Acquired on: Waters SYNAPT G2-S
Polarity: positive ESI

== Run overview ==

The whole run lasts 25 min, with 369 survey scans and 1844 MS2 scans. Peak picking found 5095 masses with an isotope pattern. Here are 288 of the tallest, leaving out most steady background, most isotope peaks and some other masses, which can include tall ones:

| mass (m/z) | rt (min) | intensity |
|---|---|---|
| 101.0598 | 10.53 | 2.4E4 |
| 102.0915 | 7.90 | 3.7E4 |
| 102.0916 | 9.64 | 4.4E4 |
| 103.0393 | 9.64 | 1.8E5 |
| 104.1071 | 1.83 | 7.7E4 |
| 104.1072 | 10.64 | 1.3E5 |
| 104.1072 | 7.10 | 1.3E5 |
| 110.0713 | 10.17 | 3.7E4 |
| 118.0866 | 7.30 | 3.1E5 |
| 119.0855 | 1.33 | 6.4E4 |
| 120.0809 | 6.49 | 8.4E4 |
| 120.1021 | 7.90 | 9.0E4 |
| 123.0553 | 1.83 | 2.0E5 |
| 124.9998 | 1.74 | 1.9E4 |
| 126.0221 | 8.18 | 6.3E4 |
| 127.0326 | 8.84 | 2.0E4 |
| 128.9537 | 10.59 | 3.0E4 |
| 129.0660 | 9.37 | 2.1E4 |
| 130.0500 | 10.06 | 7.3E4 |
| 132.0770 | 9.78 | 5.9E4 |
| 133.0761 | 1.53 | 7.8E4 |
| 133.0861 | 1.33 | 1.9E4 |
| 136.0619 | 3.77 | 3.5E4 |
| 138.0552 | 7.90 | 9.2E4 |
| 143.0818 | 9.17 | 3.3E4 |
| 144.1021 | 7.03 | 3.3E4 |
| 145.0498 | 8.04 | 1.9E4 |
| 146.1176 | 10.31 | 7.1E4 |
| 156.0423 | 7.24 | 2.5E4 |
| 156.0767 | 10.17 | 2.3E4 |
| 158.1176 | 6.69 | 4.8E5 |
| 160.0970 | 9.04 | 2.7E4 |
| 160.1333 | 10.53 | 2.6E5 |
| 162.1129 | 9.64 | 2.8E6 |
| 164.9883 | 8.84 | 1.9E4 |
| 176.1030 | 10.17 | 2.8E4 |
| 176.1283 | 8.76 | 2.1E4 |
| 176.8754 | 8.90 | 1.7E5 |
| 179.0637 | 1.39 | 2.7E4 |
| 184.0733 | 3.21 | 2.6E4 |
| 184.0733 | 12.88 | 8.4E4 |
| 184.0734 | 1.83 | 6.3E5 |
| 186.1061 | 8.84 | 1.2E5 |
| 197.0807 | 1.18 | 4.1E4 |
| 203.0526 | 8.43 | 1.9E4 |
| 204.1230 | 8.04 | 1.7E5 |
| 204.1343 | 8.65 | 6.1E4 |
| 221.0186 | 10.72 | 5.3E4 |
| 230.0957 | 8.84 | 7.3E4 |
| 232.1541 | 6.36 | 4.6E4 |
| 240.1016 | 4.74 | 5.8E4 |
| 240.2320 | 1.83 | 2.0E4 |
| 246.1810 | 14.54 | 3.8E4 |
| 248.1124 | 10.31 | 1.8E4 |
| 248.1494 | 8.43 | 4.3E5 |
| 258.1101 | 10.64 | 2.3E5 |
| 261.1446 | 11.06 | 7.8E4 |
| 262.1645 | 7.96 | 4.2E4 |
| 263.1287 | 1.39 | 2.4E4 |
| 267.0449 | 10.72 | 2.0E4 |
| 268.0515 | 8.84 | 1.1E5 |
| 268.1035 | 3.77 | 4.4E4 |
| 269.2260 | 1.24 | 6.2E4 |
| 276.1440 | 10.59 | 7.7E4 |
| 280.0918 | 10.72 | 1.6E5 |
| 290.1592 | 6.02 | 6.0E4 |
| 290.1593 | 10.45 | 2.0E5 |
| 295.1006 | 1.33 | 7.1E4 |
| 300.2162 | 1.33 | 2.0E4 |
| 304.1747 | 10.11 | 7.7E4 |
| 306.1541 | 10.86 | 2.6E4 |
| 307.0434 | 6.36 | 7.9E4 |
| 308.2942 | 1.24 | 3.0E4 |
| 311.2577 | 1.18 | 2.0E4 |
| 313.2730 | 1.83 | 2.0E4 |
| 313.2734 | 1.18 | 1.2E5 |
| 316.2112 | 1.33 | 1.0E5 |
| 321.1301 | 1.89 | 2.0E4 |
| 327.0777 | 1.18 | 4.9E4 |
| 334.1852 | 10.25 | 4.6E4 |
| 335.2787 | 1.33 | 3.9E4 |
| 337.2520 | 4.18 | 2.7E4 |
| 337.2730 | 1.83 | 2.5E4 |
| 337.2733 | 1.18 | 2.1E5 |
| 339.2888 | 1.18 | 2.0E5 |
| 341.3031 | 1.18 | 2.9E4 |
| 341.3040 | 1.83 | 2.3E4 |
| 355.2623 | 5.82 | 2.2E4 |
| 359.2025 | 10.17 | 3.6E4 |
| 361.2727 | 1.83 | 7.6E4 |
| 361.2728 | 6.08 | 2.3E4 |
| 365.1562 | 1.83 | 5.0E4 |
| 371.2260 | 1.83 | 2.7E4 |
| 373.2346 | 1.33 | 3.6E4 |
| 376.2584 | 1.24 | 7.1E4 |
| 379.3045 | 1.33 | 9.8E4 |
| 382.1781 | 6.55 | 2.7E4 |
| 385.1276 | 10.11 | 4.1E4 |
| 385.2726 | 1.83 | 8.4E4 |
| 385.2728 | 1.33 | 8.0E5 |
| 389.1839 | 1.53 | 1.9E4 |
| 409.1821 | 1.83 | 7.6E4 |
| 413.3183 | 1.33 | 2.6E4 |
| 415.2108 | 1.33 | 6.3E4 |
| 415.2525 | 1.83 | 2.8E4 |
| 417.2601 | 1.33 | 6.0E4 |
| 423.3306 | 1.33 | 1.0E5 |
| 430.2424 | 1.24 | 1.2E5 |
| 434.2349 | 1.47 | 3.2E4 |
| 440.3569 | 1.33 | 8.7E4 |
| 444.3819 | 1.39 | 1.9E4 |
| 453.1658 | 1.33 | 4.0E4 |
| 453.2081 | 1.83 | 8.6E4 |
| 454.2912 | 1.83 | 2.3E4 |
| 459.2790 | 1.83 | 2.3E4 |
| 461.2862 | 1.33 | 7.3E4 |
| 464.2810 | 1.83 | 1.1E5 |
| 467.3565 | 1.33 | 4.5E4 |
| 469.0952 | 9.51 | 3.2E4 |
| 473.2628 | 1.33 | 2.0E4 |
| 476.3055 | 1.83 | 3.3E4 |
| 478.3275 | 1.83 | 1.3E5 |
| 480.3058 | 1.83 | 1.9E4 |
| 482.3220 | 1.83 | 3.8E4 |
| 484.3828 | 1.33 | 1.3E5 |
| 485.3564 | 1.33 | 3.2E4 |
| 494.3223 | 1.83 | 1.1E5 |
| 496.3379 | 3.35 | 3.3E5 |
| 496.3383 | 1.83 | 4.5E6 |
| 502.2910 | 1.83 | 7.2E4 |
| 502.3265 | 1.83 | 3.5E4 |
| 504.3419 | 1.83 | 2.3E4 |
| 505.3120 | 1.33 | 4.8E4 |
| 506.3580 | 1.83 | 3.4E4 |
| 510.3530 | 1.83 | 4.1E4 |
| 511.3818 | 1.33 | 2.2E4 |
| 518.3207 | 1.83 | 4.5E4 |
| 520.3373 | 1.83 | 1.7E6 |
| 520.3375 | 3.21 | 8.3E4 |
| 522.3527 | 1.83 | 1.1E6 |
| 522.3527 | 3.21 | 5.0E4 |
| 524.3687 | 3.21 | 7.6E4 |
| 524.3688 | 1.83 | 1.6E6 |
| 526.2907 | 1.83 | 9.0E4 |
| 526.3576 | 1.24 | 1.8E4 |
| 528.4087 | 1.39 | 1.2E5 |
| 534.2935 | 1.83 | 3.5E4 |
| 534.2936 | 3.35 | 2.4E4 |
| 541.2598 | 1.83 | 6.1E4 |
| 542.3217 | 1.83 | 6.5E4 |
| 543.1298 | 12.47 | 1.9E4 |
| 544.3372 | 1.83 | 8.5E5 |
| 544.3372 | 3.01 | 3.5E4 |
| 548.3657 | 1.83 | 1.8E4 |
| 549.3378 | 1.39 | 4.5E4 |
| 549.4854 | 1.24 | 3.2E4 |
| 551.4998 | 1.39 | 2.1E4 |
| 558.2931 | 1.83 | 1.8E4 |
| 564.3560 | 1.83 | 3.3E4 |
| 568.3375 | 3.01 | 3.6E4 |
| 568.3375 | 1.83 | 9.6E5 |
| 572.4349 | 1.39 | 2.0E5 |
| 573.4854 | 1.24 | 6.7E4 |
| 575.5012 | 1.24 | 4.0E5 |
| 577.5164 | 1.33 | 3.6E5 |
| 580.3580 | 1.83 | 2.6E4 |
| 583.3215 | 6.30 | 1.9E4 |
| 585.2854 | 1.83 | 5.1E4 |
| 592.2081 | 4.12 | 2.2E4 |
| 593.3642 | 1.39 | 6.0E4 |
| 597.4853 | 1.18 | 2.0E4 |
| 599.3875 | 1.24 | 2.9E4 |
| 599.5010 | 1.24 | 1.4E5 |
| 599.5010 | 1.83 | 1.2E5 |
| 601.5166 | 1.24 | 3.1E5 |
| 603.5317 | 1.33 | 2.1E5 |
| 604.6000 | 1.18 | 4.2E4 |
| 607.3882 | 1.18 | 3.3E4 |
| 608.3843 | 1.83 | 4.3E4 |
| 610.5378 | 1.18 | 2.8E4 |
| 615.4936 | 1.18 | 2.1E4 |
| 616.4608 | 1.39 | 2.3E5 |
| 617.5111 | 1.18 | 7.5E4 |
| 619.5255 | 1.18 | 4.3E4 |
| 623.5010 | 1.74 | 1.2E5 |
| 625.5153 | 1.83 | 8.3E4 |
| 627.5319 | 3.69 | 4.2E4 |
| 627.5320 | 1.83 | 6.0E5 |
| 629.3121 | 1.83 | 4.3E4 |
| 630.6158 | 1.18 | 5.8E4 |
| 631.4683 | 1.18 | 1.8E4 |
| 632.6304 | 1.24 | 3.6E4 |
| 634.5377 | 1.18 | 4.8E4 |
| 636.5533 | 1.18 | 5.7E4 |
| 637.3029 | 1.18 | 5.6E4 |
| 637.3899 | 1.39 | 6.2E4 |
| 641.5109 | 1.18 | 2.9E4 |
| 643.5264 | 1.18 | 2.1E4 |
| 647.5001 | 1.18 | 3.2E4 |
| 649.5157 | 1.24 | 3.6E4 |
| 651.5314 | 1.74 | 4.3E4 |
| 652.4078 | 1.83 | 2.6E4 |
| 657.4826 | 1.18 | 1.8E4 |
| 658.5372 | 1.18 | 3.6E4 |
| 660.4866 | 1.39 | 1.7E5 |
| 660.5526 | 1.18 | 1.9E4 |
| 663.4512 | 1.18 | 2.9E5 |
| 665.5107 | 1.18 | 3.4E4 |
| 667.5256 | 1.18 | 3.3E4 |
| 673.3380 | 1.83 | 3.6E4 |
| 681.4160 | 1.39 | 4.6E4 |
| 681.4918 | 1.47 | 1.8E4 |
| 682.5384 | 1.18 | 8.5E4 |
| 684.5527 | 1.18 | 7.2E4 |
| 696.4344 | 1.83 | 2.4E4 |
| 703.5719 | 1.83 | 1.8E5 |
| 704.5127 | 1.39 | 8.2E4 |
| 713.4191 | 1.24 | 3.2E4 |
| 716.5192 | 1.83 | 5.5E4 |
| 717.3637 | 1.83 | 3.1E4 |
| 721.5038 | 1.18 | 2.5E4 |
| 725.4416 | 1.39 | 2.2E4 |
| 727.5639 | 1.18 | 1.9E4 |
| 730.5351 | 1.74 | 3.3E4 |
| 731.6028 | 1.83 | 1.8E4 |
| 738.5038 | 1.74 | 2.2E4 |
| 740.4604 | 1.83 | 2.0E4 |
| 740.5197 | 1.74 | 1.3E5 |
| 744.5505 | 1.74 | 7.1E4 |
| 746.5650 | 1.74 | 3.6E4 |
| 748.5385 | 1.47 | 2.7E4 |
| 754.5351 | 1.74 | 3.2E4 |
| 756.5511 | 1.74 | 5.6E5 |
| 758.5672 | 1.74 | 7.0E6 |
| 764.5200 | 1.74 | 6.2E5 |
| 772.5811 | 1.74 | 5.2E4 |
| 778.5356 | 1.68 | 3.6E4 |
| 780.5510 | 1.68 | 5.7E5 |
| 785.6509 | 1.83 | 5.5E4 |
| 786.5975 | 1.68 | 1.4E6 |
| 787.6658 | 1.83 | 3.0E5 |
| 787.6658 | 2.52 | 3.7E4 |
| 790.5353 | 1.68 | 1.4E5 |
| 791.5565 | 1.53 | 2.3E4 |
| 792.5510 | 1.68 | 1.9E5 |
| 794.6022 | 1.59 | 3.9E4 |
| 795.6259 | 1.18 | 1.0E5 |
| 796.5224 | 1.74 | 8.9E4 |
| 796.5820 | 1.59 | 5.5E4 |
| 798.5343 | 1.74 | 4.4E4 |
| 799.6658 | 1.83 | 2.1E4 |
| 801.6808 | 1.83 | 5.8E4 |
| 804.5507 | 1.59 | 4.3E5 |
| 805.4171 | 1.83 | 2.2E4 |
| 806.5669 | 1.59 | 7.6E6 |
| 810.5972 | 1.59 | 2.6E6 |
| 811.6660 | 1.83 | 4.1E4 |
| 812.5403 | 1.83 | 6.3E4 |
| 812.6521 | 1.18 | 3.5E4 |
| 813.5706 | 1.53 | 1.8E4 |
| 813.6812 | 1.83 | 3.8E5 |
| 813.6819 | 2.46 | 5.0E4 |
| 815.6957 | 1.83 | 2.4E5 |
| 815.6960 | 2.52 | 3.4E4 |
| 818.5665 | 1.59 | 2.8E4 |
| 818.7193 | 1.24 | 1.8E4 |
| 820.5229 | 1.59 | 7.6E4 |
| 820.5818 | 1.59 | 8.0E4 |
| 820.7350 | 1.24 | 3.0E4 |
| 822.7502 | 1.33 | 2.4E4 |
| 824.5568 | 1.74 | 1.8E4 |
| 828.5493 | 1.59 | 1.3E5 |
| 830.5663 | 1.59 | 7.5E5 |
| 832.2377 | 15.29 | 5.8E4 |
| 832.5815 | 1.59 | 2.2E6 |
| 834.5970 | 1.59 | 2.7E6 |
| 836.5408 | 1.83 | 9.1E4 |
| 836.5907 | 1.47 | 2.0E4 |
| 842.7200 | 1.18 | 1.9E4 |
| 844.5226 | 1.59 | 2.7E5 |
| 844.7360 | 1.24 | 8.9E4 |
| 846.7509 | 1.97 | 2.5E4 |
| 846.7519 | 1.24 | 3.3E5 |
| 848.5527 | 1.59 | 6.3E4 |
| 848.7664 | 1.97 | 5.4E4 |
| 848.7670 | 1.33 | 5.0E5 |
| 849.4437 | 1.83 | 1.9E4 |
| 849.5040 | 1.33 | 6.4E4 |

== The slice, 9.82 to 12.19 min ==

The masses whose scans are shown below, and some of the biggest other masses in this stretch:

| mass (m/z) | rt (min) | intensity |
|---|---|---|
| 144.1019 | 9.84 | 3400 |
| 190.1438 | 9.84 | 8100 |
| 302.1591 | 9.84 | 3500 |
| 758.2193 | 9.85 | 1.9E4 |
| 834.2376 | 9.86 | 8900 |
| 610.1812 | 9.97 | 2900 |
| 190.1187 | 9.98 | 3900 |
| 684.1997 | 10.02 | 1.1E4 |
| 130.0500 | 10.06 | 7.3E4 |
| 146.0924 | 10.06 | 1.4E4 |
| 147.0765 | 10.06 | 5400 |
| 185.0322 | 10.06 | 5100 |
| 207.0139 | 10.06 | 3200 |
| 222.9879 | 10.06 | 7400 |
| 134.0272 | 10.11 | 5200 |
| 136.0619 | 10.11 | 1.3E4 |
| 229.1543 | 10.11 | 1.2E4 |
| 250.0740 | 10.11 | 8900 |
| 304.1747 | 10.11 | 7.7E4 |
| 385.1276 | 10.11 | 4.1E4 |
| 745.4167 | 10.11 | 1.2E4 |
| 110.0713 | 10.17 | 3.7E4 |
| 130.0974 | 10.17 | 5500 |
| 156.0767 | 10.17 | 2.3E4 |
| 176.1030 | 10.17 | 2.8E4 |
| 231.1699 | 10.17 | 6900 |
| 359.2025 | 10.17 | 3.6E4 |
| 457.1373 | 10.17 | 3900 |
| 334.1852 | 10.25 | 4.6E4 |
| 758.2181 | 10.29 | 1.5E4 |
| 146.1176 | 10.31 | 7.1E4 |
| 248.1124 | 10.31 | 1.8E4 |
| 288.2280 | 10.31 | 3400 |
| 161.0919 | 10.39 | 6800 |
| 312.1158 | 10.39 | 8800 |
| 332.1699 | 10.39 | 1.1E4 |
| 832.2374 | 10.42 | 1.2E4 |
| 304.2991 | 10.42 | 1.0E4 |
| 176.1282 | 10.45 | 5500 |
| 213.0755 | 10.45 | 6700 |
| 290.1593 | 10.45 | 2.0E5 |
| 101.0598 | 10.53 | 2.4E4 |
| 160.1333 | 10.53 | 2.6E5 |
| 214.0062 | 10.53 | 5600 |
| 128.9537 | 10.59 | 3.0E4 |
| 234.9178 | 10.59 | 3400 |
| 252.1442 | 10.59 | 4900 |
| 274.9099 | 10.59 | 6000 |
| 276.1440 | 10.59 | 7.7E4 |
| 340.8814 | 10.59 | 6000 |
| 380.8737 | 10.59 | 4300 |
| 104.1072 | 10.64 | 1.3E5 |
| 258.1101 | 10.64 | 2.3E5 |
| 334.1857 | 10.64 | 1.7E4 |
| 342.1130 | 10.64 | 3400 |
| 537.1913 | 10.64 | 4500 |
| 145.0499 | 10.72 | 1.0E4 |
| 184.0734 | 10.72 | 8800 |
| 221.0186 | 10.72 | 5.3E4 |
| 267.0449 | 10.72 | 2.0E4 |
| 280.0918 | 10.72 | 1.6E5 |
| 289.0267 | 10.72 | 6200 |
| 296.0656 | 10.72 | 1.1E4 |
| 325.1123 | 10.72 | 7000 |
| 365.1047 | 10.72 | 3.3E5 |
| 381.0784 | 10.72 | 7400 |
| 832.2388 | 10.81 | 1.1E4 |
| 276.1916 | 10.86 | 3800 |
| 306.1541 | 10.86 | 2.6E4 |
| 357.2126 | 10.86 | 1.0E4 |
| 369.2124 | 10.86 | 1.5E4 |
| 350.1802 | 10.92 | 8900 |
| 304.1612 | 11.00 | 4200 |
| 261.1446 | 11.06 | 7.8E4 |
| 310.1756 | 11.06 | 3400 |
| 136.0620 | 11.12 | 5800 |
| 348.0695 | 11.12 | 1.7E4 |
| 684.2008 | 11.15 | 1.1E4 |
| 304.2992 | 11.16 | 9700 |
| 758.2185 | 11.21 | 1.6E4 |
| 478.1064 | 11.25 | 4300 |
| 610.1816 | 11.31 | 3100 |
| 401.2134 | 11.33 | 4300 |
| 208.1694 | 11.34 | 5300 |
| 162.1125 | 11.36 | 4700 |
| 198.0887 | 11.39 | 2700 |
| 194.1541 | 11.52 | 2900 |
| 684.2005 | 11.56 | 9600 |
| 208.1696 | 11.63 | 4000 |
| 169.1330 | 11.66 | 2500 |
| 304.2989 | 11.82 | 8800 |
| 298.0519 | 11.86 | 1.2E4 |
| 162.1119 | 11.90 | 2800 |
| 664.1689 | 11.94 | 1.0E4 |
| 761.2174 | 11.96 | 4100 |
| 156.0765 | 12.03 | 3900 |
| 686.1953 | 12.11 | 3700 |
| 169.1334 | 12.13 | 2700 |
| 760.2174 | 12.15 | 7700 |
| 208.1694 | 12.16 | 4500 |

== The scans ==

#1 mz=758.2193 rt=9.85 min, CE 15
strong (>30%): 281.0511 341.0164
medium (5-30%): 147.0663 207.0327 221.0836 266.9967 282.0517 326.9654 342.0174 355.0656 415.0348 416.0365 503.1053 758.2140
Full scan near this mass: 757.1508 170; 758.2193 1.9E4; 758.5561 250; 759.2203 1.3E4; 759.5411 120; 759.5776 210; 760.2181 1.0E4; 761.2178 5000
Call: Likely siloxane background ion.

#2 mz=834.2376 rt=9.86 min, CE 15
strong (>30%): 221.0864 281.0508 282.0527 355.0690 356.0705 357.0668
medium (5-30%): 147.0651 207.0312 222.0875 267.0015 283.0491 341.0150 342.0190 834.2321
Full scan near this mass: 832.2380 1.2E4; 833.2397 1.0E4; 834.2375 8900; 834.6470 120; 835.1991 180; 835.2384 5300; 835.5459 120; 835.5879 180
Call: By mass alone: 147.0651 C6H11O4+.

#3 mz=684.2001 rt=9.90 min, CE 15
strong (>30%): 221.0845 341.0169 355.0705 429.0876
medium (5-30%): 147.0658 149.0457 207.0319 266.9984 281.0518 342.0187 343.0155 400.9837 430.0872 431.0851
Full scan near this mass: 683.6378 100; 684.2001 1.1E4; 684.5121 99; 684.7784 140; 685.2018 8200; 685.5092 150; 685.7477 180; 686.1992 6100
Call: By mass alone: 149.0457 C6H5N4O+, 147.0658 C6H11O4+.

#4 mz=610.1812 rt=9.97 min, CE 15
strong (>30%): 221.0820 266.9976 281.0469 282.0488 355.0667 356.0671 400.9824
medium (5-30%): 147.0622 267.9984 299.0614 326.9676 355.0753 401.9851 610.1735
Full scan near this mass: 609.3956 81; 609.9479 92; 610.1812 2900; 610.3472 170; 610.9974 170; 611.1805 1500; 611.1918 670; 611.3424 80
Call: Likely siloxane background ion. This scan alone may not settle the call.

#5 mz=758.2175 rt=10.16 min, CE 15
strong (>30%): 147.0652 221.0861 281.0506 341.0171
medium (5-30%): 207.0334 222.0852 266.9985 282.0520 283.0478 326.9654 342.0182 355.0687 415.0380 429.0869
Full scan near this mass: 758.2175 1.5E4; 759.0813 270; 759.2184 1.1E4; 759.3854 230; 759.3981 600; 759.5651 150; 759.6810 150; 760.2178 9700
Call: By mass alone: 147.0652 C6H11O4+.

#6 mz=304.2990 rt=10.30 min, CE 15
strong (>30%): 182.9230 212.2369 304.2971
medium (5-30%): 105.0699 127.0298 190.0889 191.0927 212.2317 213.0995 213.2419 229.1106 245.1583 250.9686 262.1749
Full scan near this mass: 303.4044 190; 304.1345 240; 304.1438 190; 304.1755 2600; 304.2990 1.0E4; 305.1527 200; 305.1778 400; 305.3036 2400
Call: By mass alone: 105.0699 C8H9+.

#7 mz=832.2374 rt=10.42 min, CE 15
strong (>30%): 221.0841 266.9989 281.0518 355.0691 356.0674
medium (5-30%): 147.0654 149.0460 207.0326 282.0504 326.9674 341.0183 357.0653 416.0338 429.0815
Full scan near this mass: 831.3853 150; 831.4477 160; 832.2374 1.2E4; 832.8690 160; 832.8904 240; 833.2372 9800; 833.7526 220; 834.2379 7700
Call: By mass alone: 149.0460 C6H5N4O+, 147.0654 C6H11O4+.

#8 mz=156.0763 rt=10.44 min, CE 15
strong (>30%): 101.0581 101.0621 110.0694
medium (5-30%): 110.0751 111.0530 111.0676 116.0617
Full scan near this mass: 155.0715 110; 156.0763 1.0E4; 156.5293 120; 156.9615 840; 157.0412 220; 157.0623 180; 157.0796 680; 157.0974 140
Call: Ion formula C6H10N3O2+; adduct and structure open. This scan alone may not settle the call.

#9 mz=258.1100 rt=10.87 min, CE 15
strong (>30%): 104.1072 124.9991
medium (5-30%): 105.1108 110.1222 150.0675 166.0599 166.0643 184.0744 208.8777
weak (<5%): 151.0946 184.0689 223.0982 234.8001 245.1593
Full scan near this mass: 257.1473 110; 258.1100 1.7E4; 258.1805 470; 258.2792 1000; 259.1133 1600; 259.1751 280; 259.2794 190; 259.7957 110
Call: Ion formula C8H21NO6P+; adduct and structure open. This scan alone may not settle the call.
Peak formulas, by exact mass:
  104.1072 = C5H14NO+
  124.9991 = C2H6O4P+
  184.0744 = C5H15NO4P+ loss of C3H6O2

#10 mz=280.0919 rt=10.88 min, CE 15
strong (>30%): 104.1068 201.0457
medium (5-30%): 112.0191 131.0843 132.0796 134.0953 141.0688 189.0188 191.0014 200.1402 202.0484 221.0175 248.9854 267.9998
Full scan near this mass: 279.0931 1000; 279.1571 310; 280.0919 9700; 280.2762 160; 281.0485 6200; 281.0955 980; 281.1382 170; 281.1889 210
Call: Elutes with scan 9, and together they fit one molecule, C8H20NO6P, as [M+H]+ there and [M+Na]+ here. That would make the ion C8H20NNaO6P+.

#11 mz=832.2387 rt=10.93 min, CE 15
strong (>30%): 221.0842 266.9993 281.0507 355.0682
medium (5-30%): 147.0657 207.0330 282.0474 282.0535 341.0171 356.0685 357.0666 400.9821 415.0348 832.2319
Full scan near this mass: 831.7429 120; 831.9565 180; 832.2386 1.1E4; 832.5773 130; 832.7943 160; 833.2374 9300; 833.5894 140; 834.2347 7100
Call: By mass alone: 147.0657 C6H11O4+.

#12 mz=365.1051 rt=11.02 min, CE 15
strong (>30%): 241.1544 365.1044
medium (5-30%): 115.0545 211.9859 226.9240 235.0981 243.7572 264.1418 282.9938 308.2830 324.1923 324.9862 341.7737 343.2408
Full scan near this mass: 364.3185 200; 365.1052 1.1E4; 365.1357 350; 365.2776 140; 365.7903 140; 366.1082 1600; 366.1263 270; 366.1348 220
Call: Ion formula probably C12H22NaO11+. This scan alone may not settle the call. Some main peaks are unassigned, so the spectrum may be mixed.

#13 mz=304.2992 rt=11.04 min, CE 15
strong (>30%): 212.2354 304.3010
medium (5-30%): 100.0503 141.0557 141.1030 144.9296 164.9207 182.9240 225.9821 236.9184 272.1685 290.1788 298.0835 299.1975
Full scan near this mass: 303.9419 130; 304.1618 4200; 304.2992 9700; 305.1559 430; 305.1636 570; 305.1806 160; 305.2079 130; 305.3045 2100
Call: Ion formula probably C21H38N+. Some main peaks are unassigned, so the spectrum may be mixed.

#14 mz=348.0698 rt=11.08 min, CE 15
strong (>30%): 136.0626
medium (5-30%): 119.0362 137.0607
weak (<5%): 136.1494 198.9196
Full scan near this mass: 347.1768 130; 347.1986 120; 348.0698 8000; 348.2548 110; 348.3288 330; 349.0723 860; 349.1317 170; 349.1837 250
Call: [M+H]+ of C10H14N5O7P; probably adenosine 5'-monophosphate, Nc1ncnc2c1ncn2C1OC(COP(=O)(O)O)C(O)C1O or a near isomer.
Peak formulas, by exact mass:
  136.0626 = C5H6N5+
Candidates for C10H14N5O7P [M+H]+, with the chance of each:
  adenosine 5'-monophosphate, Nc1ncnc2c1ncn2C1OC(COP(=O)(O)O)C(O)C1O 0.29
  3'-AMP, Nc1ncnc2c1ncn2C1OC(CO)C(OP(=O)(O)O)C1O 0.05
  2'-Adenylic acid, Nc1ncnc2c1ncn2C1OC(CO)C(O)C1OP(=O)(O)O 0.04
  none of these 0.62

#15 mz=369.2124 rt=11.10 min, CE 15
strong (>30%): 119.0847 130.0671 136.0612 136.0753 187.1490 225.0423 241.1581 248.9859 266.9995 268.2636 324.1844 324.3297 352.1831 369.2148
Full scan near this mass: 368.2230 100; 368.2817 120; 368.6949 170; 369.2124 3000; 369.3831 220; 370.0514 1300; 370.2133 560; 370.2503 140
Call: Ion formula probably C17H29N4O5+. This scan alone may not settle the call. Some main peaks are unassigned, so the spectrum may be mixed.

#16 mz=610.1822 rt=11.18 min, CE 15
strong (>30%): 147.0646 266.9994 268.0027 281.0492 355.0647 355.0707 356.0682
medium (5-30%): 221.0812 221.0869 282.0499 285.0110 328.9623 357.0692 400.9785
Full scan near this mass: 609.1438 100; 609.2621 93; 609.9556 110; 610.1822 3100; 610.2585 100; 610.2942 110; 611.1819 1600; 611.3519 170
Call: No confident match or formula.

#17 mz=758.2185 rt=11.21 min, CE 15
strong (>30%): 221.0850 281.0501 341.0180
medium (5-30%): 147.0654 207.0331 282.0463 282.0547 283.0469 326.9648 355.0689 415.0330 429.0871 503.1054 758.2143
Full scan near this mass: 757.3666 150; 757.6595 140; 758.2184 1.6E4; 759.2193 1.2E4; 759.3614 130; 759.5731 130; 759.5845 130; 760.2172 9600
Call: By mass alone: 147.0654 C6H11O4+.

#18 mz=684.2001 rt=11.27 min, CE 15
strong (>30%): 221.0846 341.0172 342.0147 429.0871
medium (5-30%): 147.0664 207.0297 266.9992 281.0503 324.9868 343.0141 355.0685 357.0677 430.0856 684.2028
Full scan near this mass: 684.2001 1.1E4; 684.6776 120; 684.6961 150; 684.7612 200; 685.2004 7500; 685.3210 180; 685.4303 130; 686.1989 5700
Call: By mass alone: 147.0664 C7H7N4+.

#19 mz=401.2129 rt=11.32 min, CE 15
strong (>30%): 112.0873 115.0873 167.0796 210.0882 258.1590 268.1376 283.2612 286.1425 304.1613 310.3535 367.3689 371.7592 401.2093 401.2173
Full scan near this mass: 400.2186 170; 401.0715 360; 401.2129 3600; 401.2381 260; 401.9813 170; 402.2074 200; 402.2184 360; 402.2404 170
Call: Tentative formulas, best first: C16H29N6O6+ 0.17. By mass alone: 115.0873 C5H11N2O+, 112.0873 C5H10N3+.

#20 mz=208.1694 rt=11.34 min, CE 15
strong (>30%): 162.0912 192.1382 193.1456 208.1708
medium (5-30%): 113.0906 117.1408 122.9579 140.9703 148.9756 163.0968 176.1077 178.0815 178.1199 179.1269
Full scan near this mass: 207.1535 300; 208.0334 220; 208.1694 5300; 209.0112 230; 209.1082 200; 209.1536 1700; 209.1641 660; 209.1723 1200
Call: Ion formula probably C13H22NO+. This scan alone may not settle the call.
Peak formulas, by exact mass:
  192.1382 = C12H18NO+ loss of CH4
  193.1456 = C12H19NO+•
  208.1708 = C13H22NO+ (precursor)
Candidates for C13H21NO [M+H]+, with the chance of each:
  CC(C)(C)c1cccc(C(C)(C)CO)n1 (in silico) 0.06
  2,6-ditert-butyl-1H-pyridin-4-one, CC(C)(C)c1cc(=O)cc(C(C)(C)C)[nH]1 0.05
  none of these 0.89

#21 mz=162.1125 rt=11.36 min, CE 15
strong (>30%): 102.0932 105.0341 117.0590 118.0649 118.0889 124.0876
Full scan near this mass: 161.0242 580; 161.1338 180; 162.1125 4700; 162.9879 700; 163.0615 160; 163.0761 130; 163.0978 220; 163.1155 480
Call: Ion formula probably C7H16NO3+. This scan alone may not settle the call. Some main peaks are unassigned, so the spectrum may be mixed.

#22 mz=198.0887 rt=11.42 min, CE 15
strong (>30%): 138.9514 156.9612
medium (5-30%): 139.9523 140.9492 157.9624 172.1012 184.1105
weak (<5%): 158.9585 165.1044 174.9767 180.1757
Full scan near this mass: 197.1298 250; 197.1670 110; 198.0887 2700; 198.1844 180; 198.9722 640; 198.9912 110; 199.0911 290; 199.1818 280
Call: Likely inorganic or metal-containing ion.

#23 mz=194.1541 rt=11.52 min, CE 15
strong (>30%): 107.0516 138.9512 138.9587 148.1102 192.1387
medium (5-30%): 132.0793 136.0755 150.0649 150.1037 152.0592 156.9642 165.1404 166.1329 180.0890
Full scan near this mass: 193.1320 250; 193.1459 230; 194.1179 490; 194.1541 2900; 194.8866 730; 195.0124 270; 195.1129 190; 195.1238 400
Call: By mass alone: 136.0755 C8H10NO+. Commonly read as 136.0755 (tyrosine immonium), though other structures fit.

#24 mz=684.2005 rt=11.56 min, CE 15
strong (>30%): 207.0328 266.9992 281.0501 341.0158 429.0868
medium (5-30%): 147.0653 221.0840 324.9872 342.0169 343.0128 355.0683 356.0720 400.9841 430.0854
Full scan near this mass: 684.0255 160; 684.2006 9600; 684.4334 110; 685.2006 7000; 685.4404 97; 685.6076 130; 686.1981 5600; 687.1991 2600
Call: By mass alone: 147.0653 C6H11O4+.

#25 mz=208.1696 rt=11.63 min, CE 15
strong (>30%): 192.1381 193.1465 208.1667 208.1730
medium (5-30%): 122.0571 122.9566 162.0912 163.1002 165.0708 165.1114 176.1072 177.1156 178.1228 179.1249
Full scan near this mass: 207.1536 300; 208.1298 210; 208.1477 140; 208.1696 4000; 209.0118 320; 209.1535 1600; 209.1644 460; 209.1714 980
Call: Ion formula probably C13H22NO+. This scan alone may not settle the call.
Peak formulas, by exact mass:
  178.1228 = C11H16NO+ loss of C2H6
  192.1381 = C12H18NO+ loss of CH4
  193.1465 = C12H19NO+•

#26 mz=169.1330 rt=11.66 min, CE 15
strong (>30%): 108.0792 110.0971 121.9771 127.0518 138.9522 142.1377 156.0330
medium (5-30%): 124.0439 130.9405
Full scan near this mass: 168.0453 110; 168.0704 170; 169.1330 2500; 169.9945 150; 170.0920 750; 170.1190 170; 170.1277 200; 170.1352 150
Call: Ion formula probably C9H17N2O+. This scan alone may not settle the call. Some main peaks are unassigned, so the spectrum may be mixed.

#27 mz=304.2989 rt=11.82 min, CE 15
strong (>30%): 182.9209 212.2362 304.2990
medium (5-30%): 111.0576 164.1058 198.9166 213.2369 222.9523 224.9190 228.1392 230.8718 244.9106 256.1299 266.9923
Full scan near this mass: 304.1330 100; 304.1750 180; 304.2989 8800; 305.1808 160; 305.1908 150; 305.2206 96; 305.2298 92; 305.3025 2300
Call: Ion formula probably C21H38N+.

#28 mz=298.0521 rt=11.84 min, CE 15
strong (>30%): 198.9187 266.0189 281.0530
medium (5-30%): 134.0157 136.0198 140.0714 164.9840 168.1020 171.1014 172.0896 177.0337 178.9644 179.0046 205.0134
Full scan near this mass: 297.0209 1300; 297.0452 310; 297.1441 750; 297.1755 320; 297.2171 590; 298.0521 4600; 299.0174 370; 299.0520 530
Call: Ion formula probably C16H12NO3S+. Some main peaks are unassigned, so the spectrum may be mixed.

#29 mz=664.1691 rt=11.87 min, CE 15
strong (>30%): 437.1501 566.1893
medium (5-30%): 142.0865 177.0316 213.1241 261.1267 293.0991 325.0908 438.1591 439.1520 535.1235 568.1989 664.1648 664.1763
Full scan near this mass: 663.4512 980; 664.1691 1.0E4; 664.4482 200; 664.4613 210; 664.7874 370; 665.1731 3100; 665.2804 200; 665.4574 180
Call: By mass alone: 142.0865 C7H12NO2+.

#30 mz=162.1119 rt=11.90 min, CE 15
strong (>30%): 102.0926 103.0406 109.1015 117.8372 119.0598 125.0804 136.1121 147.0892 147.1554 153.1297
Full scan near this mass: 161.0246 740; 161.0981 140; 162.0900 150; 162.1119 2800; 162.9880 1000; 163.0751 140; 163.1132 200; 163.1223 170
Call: Ion formula C7H16NO3+; adduct and structure open. Some main peaks are unassigned, so the spectrum may be mixed.

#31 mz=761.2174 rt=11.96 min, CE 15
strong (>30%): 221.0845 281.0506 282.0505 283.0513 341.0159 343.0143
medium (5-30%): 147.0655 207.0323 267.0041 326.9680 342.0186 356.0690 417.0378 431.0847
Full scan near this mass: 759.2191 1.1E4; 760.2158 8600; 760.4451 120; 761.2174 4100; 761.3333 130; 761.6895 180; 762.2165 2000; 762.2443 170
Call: Likely siloxane background ion. This scan alone may not settle the call.

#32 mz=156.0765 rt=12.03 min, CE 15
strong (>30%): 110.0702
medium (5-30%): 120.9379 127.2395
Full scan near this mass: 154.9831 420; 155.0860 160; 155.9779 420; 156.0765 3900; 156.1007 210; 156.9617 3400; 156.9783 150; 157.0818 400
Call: Ion formula C6H10N3O2+; adduct and structure open. This scan alone may not settle the call.

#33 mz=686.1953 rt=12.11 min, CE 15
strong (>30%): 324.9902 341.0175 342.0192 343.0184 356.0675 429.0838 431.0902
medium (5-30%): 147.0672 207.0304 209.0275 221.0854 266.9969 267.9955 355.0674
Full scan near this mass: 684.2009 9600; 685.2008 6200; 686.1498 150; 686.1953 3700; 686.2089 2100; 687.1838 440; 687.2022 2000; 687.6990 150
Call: By mass alone: 147.0672 C7H7N4+. The spectrum may be mixed.

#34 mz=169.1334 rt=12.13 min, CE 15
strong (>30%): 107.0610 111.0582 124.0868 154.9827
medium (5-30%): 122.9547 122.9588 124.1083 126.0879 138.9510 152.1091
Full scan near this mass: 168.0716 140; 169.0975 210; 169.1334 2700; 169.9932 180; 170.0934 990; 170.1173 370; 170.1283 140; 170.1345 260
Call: By mass alone: 124.0868 C6H10N3+.

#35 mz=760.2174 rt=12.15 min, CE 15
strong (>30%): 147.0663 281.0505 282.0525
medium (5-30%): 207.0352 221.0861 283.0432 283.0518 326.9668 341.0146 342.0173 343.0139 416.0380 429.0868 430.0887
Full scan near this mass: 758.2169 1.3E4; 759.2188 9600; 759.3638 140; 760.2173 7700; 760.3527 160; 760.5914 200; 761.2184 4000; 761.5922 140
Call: By mass alone: 147.0663 C7H7N4+.

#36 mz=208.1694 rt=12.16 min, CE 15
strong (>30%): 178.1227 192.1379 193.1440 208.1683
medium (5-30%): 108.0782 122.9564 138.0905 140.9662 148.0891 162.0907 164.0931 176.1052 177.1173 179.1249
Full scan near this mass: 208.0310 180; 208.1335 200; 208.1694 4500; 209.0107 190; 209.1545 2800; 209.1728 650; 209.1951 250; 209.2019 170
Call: Unassigned.

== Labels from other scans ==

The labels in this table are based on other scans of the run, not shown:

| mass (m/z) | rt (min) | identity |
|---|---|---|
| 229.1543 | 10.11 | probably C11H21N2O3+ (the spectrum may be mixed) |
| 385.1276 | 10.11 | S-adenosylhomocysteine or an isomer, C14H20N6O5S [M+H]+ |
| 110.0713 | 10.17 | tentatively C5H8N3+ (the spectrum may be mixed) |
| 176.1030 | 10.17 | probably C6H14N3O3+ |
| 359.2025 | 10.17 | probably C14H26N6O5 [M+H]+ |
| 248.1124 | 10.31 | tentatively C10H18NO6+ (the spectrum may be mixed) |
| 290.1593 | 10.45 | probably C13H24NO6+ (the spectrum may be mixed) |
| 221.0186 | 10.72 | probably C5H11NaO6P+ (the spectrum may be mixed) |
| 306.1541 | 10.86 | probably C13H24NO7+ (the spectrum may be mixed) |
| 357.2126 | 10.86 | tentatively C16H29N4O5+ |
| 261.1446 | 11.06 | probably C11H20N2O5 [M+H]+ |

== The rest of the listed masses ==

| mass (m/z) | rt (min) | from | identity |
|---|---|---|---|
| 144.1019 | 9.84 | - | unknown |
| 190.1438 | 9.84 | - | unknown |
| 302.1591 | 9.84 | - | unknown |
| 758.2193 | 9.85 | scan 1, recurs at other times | probably a siloxane background ion (perhaps background, or a peak's tail) |
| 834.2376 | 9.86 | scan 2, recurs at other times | unknown (perhaps background, or a peak's tail) |
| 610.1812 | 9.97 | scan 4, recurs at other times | probably a siloxane background ion (perhaps background, or a peak's tail) |
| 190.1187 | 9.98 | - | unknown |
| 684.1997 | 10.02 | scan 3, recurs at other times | unknown (perhaps background, or a peak's tail) |
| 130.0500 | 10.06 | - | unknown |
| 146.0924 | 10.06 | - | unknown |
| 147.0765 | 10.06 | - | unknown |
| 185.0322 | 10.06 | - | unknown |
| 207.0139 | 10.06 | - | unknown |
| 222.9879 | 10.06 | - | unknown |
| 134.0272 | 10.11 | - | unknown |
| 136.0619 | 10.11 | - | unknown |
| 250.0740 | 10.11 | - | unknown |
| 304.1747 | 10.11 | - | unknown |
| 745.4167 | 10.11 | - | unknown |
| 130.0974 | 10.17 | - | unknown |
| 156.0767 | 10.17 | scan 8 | probably C6H10N3O2+ |
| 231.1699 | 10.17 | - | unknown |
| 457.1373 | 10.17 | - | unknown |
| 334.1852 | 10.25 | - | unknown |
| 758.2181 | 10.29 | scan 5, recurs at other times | unknown (perhaps background, or a peak's tail) |
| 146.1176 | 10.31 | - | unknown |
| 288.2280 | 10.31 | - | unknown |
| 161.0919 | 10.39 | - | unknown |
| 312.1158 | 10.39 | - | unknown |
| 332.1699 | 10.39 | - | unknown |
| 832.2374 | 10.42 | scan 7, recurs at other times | unknown (perhaps background, or a peak's tail) |
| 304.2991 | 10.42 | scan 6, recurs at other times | unknown (perhaps background, or a peak's tail) |
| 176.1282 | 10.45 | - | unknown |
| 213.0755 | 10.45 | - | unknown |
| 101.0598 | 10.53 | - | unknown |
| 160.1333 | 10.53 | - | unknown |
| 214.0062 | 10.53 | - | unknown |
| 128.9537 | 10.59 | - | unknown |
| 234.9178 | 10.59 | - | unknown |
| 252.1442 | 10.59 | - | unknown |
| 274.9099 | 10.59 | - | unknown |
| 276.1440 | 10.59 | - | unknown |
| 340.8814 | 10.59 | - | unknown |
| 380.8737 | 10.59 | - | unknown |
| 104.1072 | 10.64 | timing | probably an in-source fragment of the molecule that gives 258.1101 (C8H20NO6P) |
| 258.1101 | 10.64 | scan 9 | probably C8H21NO6P+, which with 280.0918, 296.0656 and 104.1072 fits [M+H]+ of C8H20NO6P |
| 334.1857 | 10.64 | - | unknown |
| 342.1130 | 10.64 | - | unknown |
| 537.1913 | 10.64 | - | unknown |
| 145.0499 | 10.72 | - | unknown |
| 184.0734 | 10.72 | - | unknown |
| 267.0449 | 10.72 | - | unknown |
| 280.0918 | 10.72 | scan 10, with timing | probably [M+Na]+ of the molecule that gives 258.1101 (C8H20NO6P) |
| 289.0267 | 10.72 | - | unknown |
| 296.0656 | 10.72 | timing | probably [M+K]+ of the molecule that gives 258.1101 (C8H20NO6P) |
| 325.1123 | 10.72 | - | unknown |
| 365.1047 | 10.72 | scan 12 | tentatively C12H22NaO11+ (the spectrum may be mixed) |
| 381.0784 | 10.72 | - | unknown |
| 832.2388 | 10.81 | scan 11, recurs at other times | unknown (perhaps background, or a peak's tail) |
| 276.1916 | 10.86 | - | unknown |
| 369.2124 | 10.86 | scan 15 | tentatively C17H29N4O5+ (the spectrum may be mixed) |
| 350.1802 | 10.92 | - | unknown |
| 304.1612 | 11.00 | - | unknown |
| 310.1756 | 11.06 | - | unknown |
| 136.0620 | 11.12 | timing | probably an in-source fragment of the molecule that gives 348.0695 (likely adenosine 5'-monophosphate or an isomer) |
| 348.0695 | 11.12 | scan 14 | likely adenosine 5'-monophosphate or an isomer, C10H14N5O7P [M+H]+ |
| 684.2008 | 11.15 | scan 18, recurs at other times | unknown (perhaps background, or a peak's tail) |
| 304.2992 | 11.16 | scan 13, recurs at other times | tentatively C21H38N+ (the spectrum may be mixed) (perhaps background, or a peak's tail) |
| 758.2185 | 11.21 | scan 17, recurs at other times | unknown (perhaps background, or a peak's tail) |
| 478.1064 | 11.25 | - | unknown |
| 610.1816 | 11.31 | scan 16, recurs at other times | unknown (perhaps background, or a peak's tail) |
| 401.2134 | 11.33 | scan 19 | unknown |
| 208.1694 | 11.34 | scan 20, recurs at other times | tentatively C13H22NO+ (perhaps background, or a peak's tail) |
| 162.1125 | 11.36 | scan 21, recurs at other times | tentatively C7H16NO3+ (the spectrum may be mixed) (perhaps background, or a peak's tail) |
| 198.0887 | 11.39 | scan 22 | probably an inorganic or metal-containing ion |
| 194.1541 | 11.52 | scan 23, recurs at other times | unknown (perhaps background, or a peak's tail) |
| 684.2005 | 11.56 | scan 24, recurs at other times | unknown (perhaps background, or a peak's tail) |
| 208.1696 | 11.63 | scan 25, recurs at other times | tentatively C13H22NO+ (perhaps background, or a peak's tail) |
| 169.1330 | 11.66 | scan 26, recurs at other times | tentatively C9H17N2O+ (the spectrum may be mixed) (perhaps background, or a peak's tail) |
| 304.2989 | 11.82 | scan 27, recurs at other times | tentatively C21H38N+ (perhaps background, or a peak's tail) |
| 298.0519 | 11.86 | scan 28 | tentatively C16H12NO3S+ (the spectrum may be mixed) |
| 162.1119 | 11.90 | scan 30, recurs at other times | probably C7H16NO3+ (the spectrum may be mixed) (perhaps background, or a peak's tail) |
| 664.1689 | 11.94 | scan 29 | unknown |
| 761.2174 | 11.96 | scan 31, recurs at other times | probably a siloxane background ion (perhaps background, or a peak's tail) |
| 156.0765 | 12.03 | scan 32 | probably C6H10N3O2+ |
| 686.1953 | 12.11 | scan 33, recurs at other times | unknown (perhaps background, or a peak's tail) |
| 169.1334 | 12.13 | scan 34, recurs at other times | unknown (perhaps background, or a peak's tail) |
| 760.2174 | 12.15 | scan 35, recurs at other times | unknown (perhaps background, or a peak's tail) |
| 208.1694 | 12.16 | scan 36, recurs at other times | unknown (perhaps background, or a peak's tail) |

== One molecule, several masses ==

- At 10.64 min, 4 masses probably come from one molecule, C8H20NO6P: 258.1101 [M+H]+, 280.0918 [M+Na]+, 296.0656 [M+K]+ and 104.1072 fragment.
- At 11.12 min, 2 masses probably come from one molecule, likely adenosine 5'-monophosphate or an isomer (C10H14N5O7P): 348.0695 [M+H]+ and 136.0620 fragment.